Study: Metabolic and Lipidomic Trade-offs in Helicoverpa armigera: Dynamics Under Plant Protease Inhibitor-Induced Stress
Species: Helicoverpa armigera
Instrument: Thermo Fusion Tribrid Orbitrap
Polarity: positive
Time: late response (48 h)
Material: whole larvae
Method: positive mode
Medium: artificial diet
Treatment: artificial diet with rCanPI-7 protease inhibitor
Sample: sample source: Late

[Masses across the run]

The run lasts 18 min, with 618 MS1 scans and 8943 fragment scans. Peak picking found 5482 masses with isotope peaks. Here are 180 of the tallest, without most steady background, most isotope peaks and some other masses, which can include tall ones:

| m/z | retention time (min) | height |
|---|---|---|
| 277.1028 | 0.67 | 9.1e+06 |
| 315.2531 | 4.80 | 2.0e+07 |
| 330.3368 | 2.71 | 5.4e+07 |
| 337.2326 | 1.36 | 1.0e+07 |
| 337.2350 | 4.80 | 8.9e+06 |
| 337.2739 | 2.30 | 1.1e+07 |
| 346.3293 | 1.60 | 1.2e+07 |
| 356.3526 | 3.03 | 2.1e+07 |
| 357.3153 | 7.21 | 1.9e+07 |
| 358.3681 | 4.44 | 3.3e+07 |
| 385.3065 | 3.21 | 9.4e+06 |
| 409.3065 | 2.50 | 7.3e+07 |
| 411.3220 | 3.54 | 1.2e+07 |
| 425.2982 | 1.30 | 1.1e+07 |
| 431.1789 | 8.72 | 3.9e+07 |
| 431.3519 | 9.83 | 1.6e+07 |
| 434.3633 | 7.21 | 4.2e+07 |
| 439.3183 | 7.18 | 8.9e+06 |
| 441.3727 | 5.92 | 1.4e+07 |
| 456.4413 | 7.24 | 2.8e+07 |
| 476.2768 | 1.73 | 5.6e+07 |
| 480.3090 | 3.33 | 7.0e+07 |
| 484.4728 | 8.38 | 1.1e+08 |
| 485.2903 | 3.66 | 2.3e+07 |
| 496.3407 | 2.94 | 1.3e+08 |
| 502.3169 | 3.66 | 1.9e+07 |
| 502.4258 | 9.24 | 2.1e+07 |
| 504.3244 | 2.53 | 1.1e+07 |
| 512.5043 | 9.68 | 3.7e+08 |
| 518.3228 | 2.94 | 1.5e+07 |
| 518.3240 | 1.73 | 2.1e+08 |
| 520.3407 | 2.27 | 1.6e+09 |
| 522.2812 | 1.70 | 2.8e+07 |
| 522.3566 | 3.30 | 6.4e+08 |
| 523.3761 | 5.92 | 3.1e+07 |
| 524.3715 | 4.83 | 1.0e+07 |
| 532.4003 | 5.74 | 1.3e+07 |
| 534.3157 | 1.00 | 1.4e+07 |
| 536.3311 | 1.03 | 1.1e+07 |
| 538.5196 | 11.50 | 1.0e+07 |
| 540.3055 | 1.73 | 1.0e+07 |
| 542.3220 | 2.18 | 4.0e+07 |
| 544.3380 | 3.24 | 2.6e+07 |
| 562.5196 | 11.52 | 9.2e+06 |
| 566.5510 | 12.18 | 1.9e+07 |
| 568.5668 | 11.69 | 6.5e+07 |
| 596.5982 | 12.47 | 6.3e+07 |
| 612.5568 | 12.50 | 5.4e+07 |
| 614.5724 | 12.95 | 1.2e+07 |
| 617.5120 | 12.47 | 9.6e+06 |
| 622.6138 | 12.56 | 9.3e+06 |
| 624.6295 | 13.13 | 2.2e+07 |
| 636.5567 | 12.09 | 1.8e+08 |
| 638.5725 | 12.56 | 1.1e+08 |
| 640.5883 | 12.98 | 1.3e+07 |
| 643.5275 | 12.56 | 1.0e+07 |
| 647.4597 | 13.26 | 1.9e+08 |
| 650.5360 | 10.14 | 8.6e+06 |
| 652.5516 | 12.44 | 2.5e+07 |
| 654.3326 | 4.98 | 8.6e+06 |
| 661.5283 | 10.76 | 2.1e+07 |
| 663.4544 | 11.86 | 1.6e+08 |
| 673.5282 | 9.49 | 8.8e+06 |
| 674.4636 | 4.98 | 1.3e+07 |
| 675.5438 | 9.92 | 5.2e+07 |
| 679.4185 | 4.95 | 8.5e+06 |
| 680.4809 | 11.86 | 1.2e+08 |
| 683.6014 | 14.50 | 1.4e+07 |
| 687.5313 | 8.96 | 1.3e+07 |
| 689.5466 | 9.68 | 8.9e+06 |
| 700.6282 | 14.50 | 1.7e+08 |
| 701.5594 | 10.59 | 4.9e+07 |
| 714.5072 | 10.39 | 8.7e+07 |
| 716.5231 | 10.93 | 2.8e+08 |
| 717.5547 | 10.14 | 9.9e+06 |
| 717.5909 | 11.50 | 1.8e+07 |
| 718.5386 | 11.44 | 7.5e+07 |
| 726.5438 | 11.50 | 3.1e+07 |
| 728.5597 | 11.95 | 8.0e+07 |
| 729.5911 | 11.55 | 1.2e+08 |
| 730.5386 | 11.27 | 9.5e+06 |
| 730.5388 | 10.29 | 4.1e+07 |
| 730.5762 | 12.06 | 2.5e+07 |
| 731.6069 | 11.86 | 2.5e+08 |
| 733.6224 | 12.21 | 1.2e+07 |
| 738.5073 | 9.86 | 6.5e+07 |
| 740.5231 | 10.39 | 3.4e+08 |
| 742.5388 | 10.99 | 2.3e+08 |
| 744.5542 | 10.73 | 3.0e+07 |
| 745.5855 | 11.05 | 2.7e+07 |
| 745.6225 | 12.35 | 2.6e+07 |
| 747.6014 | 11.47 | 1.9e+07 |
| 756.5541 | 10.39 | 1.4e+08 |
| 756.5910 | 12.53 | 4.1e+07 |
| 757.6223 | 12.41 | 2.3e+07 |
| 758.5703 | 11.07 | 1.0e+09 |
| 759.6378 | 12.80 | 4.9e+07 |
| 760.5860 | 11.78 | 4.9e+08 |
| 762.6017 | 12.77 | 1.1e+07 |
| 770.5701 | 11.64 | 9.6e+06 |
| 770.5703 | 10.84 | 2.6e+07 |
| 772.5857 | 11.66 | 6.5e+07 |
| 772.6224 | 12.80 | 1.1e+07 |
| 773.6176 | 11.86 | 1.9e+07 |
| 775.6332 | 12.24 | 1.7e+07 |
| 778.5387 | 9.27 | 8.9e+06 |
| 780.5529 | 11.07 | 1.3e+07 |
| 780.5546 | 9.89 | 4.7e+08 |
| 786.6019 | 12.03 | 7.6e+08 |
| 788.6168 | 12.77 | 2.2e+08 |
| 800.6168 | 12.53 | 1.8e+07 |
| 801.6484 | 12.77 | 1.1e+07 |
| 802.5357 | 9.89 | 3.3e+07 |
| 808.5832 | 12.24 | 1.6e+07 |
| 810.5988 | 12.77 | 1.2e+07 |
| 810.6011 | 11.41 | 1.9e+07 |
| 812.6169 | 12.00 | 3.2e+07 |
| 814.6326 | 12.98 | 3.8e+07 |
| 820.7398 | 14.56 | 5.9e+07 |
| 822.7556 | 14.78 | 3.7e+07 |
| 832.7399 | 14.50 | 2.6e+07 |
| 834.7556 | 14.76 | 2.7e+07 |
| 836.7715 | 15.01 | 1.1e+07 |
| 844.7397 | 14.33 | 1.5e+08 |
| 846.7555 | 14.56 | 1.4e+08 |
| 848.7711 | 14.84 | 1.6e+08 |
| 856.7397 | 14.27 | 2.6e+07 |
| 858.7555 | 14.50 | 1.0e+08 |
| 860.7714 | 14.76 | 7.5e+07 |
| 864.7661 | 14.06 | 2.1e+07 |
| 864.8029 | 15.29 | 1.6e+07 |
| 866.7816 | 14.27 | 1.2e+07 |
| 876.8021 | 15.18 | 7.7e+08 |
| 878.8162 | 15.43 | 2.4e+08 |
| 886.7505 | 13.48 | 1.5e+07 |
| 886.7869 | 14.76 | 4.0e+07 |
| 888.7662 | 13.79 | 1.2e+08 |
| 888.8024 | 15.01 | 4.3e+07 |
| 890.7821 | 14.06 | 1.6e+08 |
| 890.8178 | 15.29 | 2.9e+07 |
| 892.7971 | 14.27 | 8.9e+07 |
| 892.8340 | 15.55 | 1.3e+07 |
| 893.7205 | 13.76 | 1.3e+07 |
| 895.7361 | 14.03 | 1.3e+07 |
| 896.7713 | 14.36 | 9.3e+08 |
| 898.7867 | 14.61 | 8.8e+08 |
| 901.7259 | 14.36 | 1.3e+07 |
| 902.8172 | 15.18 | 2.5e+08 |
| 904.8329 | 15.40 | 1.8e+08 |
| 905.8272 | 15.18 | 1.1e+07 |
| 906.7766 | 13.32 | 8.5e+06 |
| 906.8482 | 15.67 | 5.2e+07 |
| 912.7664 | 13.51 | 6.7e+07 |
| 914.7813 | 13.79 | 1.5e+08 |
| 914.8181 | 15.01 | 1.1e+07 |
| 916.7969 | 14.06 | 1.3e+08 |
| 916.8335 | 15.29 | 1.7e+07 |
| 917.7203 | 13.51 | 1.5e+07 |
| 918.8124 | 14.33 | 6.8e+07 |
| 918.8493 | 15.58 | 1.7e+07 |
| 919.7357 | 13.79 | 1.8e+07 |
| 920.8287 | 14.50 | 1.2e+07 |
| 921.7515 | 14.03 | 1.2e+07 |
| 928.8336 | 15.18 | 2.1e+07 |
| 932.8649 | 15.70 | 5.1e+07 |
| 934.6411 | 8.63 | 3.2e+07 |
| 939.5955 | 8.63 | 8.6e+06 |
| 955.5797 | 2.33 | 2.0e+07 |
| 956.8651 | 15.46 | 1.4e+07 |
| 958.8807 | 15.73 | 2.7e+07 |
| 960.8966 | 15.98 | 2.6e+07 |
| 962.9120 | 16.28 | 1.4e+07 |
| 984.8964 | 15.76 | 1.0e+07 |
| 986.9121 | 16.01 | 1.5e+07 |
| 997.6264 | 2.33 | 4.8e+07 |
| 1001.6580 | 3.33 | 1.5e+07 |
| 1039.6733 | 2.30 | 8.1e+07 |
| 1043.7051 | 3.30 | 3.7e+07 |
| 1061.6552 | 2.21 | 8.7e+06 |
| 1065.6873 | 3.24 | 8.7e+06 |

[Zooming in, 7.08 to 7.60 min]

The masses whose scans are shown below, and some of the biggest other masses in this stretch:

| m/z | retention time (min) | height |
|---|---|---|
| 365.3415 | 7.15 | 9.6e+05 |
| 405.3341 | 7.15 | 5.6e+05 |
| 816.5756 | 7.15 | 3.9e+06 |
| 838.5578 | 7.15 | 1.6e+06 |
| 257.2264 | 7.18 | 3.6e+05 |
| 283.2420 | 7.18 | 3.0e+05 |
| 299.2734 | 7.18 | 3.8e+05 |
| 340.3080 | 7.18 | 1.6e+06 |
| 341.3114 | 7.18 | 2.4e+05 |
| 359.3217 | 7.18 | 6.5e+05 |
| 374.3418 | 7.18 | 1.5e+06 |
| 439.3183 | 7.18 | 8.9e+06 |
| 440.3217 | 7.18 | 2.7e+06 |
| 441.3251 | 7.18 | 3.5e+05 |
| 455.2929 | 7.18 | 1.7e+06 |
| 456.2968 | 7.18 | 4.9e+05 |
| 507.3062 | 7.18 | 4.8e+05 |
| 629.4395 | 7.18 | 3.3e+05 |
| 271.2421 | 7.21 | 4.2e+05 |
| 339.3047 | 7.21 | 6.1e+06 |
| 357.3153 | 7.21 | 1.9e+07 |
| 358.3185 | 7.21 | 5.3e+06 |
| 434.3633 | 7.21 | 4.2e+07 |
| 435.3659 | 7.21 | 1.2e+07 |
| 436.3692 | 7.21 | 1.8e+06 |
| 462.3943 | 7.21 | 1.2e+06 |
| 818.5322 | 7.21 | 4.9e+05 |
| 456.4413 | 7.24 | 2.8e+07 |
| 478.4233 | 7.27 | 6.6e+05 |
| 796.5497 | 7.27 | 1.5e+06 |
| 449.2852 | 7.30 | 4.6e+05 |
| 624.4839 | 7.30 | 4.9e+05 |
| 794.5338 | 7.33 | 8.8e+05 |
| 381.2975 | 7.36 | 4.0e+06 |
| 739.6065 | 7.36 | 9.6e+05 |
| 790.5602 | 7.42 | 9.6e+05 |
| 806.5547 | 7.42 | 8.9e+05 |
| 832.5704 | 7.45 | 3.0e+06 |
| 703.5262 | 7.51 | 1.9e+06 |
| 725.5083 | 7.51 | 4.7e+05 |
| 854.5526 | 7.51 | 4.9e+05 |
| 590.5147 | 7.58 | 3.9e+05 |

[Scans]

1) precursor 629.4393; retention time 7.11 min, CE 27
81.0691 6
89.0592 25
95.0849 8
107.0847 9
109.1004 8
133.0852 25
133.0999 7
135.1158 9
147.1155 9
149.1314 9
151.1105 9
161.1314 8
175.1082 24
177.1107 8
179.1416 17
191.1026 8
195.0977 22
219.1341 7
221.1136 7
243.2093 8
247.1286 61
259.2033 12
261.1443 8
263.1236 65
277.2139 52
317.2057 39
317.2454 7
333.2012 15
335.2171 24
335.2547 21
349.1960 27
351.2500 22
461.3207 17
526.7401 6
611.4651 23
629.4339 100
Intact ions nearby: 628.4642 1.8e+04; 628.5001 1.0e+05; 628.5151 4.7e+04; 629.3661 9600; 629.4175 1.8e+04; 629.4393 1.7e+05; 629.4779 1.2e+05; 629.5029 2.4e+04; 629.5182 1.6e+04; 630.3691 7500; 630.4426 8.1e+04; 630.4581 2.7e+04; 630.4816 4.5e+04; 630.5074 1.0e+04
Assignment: Ion formula probably C36H62NaO7+. The call may need more than this one scan. The spectrum may be mixed.
Fragment ions: 629.4339 = C36H62NaO7+ (precursor) | 461.3207 = C26H46NaO5+ | 349.1960 = C18H30NaO5+ | 335.2171 = C18H32NaO4+ | 333.2012 = C18H30NaO4+ | 317.2454 = C21H33O2+ | 317.2057 = C18H30NaO3+ | 277.2139 = C18H29O2+ | 263.1236 = C13H20NaO4+ | 261.1443 = C14H22NaO3+ | 259.2033 = C18H27O+ | 247.1286 = C13H20NaO3+ | 243.2093 = C18H27+ | 221.1136 = C11H18NaO3+ | 219.1341 = C12H20NaO2+ | 195.0977 = C9H16NaO3+ | 191.1026 = C10H16NaO2+ | 179.1416 = C12H19O+ | 175.1082 = C10H16NaO+ | 161.1314 = C12H17+ | 151.1105 = C10H15O+ | 149.1314 = C11H17+ | 147.1155 = C11H15+ | 135.1158 = C10H15+ | 133.0999 = C10H13+ | 109.1004 = C8H13+ | 107.0847 = C8H11+ | 95.0849 = C7H11+ | 81.0691 = C6H9+

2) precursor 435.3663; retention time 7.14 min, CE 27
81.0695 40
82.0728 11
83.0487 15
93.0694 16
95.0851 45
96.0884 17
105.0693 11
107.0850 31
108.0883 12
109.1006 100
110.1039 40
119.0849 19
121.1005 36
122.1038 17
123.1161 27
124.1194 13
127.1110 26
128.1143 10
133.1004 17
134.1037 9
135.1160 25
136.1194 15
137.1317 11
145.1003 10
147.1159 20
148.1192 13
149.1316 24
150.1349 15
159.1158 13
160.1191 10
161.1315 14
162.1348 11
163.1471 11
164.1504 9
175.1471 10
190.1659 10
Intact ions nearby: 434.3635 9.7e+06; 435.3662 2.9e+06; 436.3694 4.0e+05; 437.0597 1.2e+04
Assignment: Likely formula C27H44O3 ([M+NH4]+, ion C27H48NO3+). What was isolated is the M+1 isotope of that ion.

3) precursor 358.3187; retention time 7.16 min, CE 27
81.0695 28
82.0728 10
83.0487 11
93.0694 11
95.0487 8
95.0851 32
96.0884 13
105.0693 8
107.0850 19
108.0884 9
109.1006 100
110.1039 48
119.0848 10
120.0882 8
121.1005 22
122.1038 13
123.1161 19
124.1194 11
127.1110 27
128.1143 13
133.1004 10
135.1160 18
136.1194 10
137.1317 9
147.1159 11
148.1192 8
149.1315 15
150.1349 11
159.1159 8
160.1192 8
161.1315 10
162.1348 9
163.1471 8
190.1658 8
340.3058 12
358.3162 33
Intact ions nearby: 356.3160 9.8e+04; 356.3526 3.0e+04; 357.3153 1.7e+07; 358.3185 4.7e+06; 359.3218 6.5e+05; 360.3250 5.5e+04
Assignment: The ion is C25H41O+. What was isolated is the M+1 isotope of that ion.

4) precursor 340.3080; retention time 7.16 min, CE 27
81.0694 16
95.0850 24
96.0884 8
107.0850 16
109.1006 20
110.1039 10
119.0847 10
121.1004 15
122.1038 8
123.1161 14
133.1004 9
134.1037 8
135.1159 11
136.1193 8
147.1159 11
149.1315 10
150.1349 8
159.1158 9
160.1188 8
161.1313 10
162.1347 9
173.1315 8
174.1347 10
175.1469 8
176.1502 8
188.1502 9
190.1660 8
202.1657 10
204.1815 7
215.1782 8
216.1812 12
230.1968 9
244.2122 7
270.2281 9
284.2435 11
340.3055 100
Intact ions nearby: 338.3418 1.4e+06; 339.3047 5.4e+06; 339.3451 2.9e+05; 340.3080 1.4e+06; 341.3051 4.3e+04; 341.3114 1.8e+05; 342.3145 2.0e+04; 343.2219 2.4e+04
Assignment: Ion formula probably C25H39+. What was isolated is the M+1 isotope of that ion.

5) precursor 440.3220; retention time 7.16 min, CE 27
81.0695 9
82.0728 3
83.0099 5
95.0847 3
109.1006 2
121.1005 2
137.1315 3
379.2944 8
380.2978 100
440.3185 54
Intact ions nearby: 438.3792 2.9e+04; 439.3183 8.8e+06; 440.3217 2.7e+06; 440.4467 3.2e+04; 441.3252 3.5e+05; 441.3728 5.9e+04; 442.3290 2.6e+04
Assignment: The ion is C27H44NaO3+. What was isolated is the M+1 isotope of that ion.

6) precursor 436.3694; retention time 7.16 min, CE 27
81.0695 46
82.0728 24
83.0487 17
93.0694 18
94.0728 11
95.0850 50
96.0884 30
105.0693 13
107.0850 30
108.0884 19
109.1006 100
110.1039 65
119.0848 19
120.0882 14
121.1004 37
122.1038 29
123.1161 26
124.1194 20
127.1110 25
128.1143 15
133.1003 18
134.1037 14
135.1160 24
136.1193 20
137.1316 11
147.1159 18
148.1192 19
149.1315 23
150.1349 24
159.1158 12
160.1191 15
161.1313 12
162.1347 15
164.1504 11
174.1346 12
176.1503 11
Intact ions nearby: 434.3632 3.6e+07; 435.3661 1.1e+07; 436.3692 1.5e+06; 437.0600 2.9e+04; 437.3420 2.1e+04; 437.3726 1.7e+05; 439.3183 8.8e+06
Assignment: Ion formula probably C27H48NO3+. What was isolated is the M+2 isotope of that ion.

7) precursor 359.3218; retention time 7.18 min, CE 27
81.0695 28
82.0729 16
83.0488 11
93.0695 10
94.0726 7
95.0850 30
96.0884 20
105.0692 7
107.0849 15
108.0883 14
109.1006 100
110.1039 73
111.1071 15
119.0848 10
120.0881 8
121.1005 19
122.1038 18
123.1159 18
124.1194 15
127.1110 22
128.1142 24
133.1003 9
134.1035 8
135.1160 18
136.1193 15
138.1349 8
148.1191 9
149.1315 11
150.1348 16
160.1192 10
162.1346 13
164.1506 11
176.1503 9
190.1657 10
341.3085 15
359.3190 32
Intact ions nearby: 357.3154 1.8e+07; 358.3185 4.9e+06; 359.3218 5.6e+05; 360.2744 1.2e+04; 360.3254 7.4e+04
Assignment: Ion formula probably C25H41O+. What was isolated is the M+2 isotope of that ion.

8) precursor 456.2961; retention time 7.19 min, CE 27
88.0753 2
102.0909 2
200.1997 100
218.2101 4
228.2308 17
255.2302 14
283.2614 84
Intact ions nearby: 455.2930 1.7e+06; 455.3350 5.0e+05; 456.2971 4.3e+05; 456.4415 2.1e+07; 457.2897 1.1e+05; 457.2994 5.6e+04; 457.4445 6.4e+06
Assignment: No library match. Candidate ion formulas, none certain: C24H42NO7+, score 0.92. If C24H42NO7+: assigned ions: 283.2614 C18H35O2+, 255.2302 C16H31O2+, 228.2308 C14H30NO+, 218.2101 C12H28NO2+, 200.1997 C12H26NO+. The spectrum may be mixed.

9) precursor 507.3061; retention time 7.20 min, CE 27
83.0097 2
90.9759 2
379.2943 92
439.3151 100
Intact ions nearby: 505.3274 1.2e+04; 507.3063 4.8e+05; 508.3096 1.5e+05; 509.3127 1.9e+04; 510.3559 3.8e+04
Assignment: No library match. Candidate ion formulas, none certain: C23H49NaO8P+, score 0.71; C27H43N2O7+, score 0.27. The first would be C23H49O8P as [M+Na]+. If C23H49NaO8P+: fragment formulas: 439.3151 C22H48O6P+, 379.2943 C20H44O4P+.

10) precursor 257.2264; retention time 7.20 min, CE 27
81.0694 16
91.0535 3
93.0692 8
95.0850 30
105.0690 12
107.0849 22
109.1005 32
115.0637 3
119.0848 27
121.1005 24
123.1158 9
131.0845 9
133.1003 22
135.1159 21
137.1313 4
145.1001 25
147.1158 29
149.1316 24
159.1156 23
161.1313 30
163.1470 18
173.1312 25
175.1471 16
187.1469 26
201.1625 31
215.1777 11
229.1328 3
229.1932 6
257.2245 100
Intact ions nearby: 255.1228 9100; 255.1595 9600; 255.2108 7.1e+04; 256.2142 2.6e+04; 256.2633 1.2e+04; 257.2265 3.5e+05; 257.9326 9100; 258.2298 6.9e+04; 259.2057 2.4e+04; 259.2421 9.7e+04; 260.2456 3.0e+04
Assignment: The ion is C19H29+.
Fragment ions: 257.2245 = C19H29+ (precursor) | 229.1932 = C17H25+ (loss of C2H4) | 215.1777 = C16H23+ (loss of C3H6) | 201.1625 = C15H21+ (loss of C4H8) | 187.1469 = C14H19+ (loss of C5H10) | 175.1471 = C13H19+ (loss of C6H10) | 173.1312 = C13H17+ (loss of C6H12) | 163.1470 = C12H19+ (loss of C7H10) | 161.1313 = C12H17+ (loss of C7H12) | 159.1156 = C12H15+ (loss of C7H14) | 149.1316 = C11H17+ | 147.1158 = C11H15+ | 145.1001 = C11H13+ | 137.1313 = C10H17+ | 135.1159 = C10H15+ | 133.1003 = C10H13+ | 131.0845 = C10H11+ | 123.1158 = C9H15+ | 121.1005 = C9H13+ | 119.0848 = C9H11+ | 109.1005 = C8H13+ | 107.0849 = C8H11+ | 105.0690 = C8H9+ | 95.0850 = C7H11+ | 93.0692 = C7H9+ | 91.0535 = C7H7+ | 81.0694 = C6H9+

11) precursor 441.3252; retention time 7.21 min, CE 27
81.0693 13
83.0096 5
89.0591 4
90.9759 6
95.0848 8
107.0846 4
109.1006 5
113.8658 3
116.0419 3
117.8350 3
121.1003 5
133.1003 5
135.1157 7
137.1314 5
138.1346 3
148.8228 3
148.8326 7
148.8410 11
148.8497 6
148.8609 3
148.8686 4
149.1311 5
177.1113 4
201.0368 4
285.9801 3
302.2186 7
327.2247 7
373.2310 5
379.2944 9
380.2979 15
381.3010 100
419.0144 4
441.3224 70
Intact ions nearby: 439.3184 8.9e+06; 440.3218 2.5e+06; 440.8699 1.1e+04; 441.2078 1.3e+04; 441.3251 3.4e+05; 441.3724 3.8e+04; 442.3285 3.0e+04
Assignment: Ion formula probably C27H44NaO3+. What was isolated is the M+2 isotope of that ion.

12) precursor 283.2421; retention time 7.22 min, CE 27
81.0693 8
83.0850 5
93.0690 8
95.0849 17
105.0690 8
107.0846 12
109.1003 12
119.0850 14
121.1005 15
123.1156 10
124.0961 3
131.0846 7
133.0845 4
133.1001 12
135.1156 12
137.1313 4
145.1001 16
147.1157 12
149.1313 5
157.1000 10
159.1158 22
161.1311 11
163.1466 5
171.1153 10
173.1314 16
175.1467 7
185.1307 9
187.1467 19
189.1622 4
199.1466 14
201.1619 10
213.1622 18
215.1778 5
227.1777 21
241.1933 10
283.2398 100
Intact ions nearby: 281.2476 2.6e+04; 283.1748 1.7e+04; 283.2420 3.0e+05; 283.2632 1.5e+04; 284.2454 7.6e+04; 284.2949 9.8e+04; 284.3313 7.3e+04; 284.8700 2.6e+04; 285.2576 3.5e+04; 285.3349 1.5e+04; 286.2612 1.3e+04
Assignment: Ion formula probably C21H31+.
Fragment ions: 283.2398 = C21H31+ (precursor) | 241.1933 = C18H25+ (loss of C3H6) | 227.1777 = C17H23+ (loss of C4H8) | 215.1778 = C16H23+ (loss of C5H8) | 213.1622 = C16H21+ (loss of C5H10) | 201.1619 = C15H21+ (loss of C6H10) | 199.1466 = C15H19+ (loss of C6H12) | 189.1622 = C14H21+ (loss of C7H10) | 187.1467 = C14H19+ (loss of C7H12) | 185.1307 = C14H17+ (loss of C7H14) | 175.1467 = C13H19+ | 173.1314 = C13H17+ | 171.1153 = C13H15+ | 163.1466 = C12H19+ | 161.1311 = C12H17+ | 159.1158 = C12H15+ | 157.1000 = C12H13+ | 149.1313 = C11H17+ | 147.1157 = C11H15+ | 145.1001 = C11H13+ | 137.1313 = C10H17+ | 135.1156 = C10H15+ | 133.1001 = C10H13+ | 131.0846 = C10H11+ | 123.1156 = C9H15+ | 121.1005 = C9H13+ | 119.0850 = C9H11+ | 109.1003 = C8H13+ | 107.0846 = C8H11+ | 105.0690 = C8H9+ | 95.0849 = C7H11+ | 93.0690 = C7H9+ | 83.0850 = C6H11+ | 81.0693 = C6H9+

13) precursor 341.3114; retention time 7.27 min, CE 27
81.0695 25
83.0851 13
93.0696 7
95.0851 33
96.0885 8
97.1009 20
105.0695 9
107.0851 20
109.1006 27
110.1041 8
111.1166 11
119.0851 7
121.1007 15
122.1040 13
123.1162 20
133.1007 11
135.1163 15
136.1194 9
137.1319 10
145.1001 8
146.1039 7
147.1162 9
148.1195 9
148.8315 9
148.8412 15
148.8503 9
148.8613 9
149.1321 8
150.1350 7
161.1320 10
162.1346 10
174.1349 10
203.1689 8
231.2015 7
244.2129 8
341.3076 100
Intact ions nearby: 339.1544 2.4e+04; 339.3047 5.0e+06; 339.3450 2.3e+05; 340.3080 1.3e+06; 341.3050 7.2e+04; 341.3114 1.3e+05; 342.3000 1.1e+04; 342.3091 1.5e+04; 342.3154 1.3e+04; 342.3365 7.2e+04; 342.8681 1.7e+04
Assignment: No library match. Formula: undetermined. Fragments with one fitting formula: 137.1319 C10H17+, 135.1163 C10H15+, 133.1007 C10H13+, 123.1162 C9H15+, 121.1007 C9H13+, 119.0851 C9H11+, 111.1166 C8H15+, 109.1006 C8H13+, 107.0851 C8H11+, 105.0695 C8H9+, 97.1009 C7H13+, 95.0851 C7H11+, 93.0696 C7H9+, 83.0851 C6H11+, 81.0695 C6H9+.

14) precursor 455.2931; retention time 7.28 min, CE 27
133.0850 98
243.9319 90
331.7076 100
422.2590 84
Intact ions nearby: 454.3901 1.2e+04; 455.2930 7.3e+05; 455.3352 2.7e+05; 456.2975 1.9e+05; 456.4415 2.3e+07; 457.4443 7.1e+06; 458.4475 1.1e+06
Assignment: The ion is C27H44KO3+. This ion alone may not settle the call.

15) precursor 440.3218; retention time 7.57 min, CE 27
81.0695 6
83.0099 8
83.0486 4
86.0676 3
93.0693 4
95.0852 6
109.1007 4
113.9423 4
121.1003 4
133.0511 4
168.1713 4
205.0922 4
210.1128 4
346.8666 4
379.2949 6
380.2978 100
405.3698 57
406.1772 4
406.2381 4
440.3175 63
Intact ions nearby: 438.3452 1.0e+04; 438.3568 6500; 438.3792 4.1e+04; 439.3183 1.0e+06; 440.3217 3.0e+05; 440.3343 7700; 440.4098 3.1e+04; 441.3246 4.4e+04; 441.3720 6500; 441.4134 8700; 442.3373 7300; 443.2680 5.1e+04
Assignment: The ion is C27H44NaO3+. What was isolated is the M+1 isotope of that ion.

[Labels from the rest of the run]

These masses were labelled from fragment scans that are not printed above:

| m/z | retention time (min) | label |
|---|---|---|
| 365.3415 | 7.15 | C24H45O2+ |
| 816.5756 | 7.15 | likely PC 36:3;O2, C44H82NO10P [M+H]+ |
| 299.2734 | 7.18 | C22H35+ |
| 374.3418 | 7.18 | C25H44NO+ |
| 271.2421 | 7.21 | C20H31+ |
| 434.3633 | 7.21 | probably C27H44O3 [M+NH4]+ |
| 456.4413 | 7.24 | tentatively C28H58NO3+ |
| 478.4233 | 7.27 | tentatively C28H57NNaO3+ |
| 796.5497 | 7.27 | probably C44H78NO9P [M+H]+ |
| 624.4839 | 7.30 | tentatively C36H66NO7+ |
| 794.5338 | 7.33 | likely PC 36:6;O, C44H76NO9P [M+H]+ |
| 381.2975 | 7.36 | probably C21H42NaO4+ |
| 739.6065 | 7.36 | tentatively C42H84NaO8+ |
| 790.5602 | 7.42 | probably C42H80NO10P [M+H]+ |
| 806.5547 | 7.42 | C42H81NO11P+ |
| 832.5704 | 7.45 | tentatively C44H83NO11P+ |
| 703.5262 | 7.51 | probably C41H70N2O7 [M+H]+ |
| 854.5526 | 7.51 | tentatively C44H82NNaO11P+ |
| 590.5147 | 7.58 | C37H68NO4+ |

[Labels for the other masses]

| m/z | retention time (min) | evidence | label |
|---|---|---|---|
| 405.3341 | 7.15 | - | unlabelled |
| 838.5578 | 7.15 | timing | probably [M+Na]+ of the molecule that gives 816.5756 (likely PC 36:3;O2) |
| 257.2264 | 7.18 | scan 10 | C19H29+ |
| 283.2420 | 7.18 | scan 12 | tentatively C21H31+ |
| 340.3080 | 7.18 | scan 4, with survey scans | probably an isotope peak of 339.3047 |
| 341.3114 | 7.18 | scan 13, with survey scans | probably an isotope peak of 339.3047 |
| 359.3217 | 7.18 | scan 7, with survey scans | probably an isotope peak of 357.3153 |
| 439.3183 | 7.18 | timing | probably [M+Na]+ of the molecule that gives 434.3633 (C27H44O3) |
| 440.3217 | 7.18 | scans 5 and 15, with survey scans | probably an isotope peak of 439.3183 |
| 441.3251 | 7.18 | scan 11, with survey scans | probably an isotope peak of 439.3183 |
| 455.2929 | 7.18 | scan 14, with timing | probably [M+K]+ of the molecule that gives 434.3633 (C27H44O3) |
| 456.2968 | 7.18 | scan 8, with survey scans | probably an isotope peak of 455.2929 |
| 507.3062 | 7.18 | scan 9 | unlabelled |
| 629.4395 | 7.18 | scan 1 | tentatively C36H62NaO7+ (the spectrum may be mixed) |
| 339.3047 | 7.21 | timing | probably [M+H-H2O]+ of the molecule that gives 374.3418 (C25H40O) |
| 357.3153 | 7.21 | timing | probably [M+H]+ of the molecule that gives 374.3418 (C25H40O) |
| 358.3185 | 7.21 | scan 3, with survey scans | probably an isotope peak of 357.3153 |
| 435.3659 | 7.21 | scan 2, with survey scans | probably an isotope peak of 434.3633 |
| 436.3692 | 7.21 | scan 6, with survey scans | probably an isotope peak of 434.3633 |
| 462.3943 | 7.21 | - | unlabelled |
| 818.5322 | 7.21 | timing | probably [M+Na]+ of the molecule that gives 796.5497 (C44H78NO9P) |
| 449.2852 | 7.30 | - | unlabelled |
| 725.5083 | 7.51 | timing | probably [M+Na]+ of the molecule that gives 703.5262 (C41H70N2O7) |

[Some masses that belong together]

- At 7.15 min, 2 masses probably come from one molecule, likely PC 36:3;O2 (C44H82NO10P): 816.5756 [M+H]+ and 838.5578 [M+Na]+.
- At 7.18 min, 3 masses probably come from one molecule, C25H40O: 374.3418 [M+NH4]+, 357.3153 [M+H]+ and 339.3047 [M+H-H2O]+.
- At 7.21 min, 3 masses probably come from one molecule, C27H44O3: 434.3633 [M+NH4]+, 439.3183 [M+Na]+ and 455.2929 [M+K]+.
- At 7.27 min, 2 masses probably come from one molecule, C44H78NO9P: 796.5497 [M+H]+ and 818.5322 [M+Na]+.
- At 7.51 min, 2 masses probably come from one molecule, C41H70N2O7: 703.5262 [M+H]+ and 725.5083 [M+Na]+.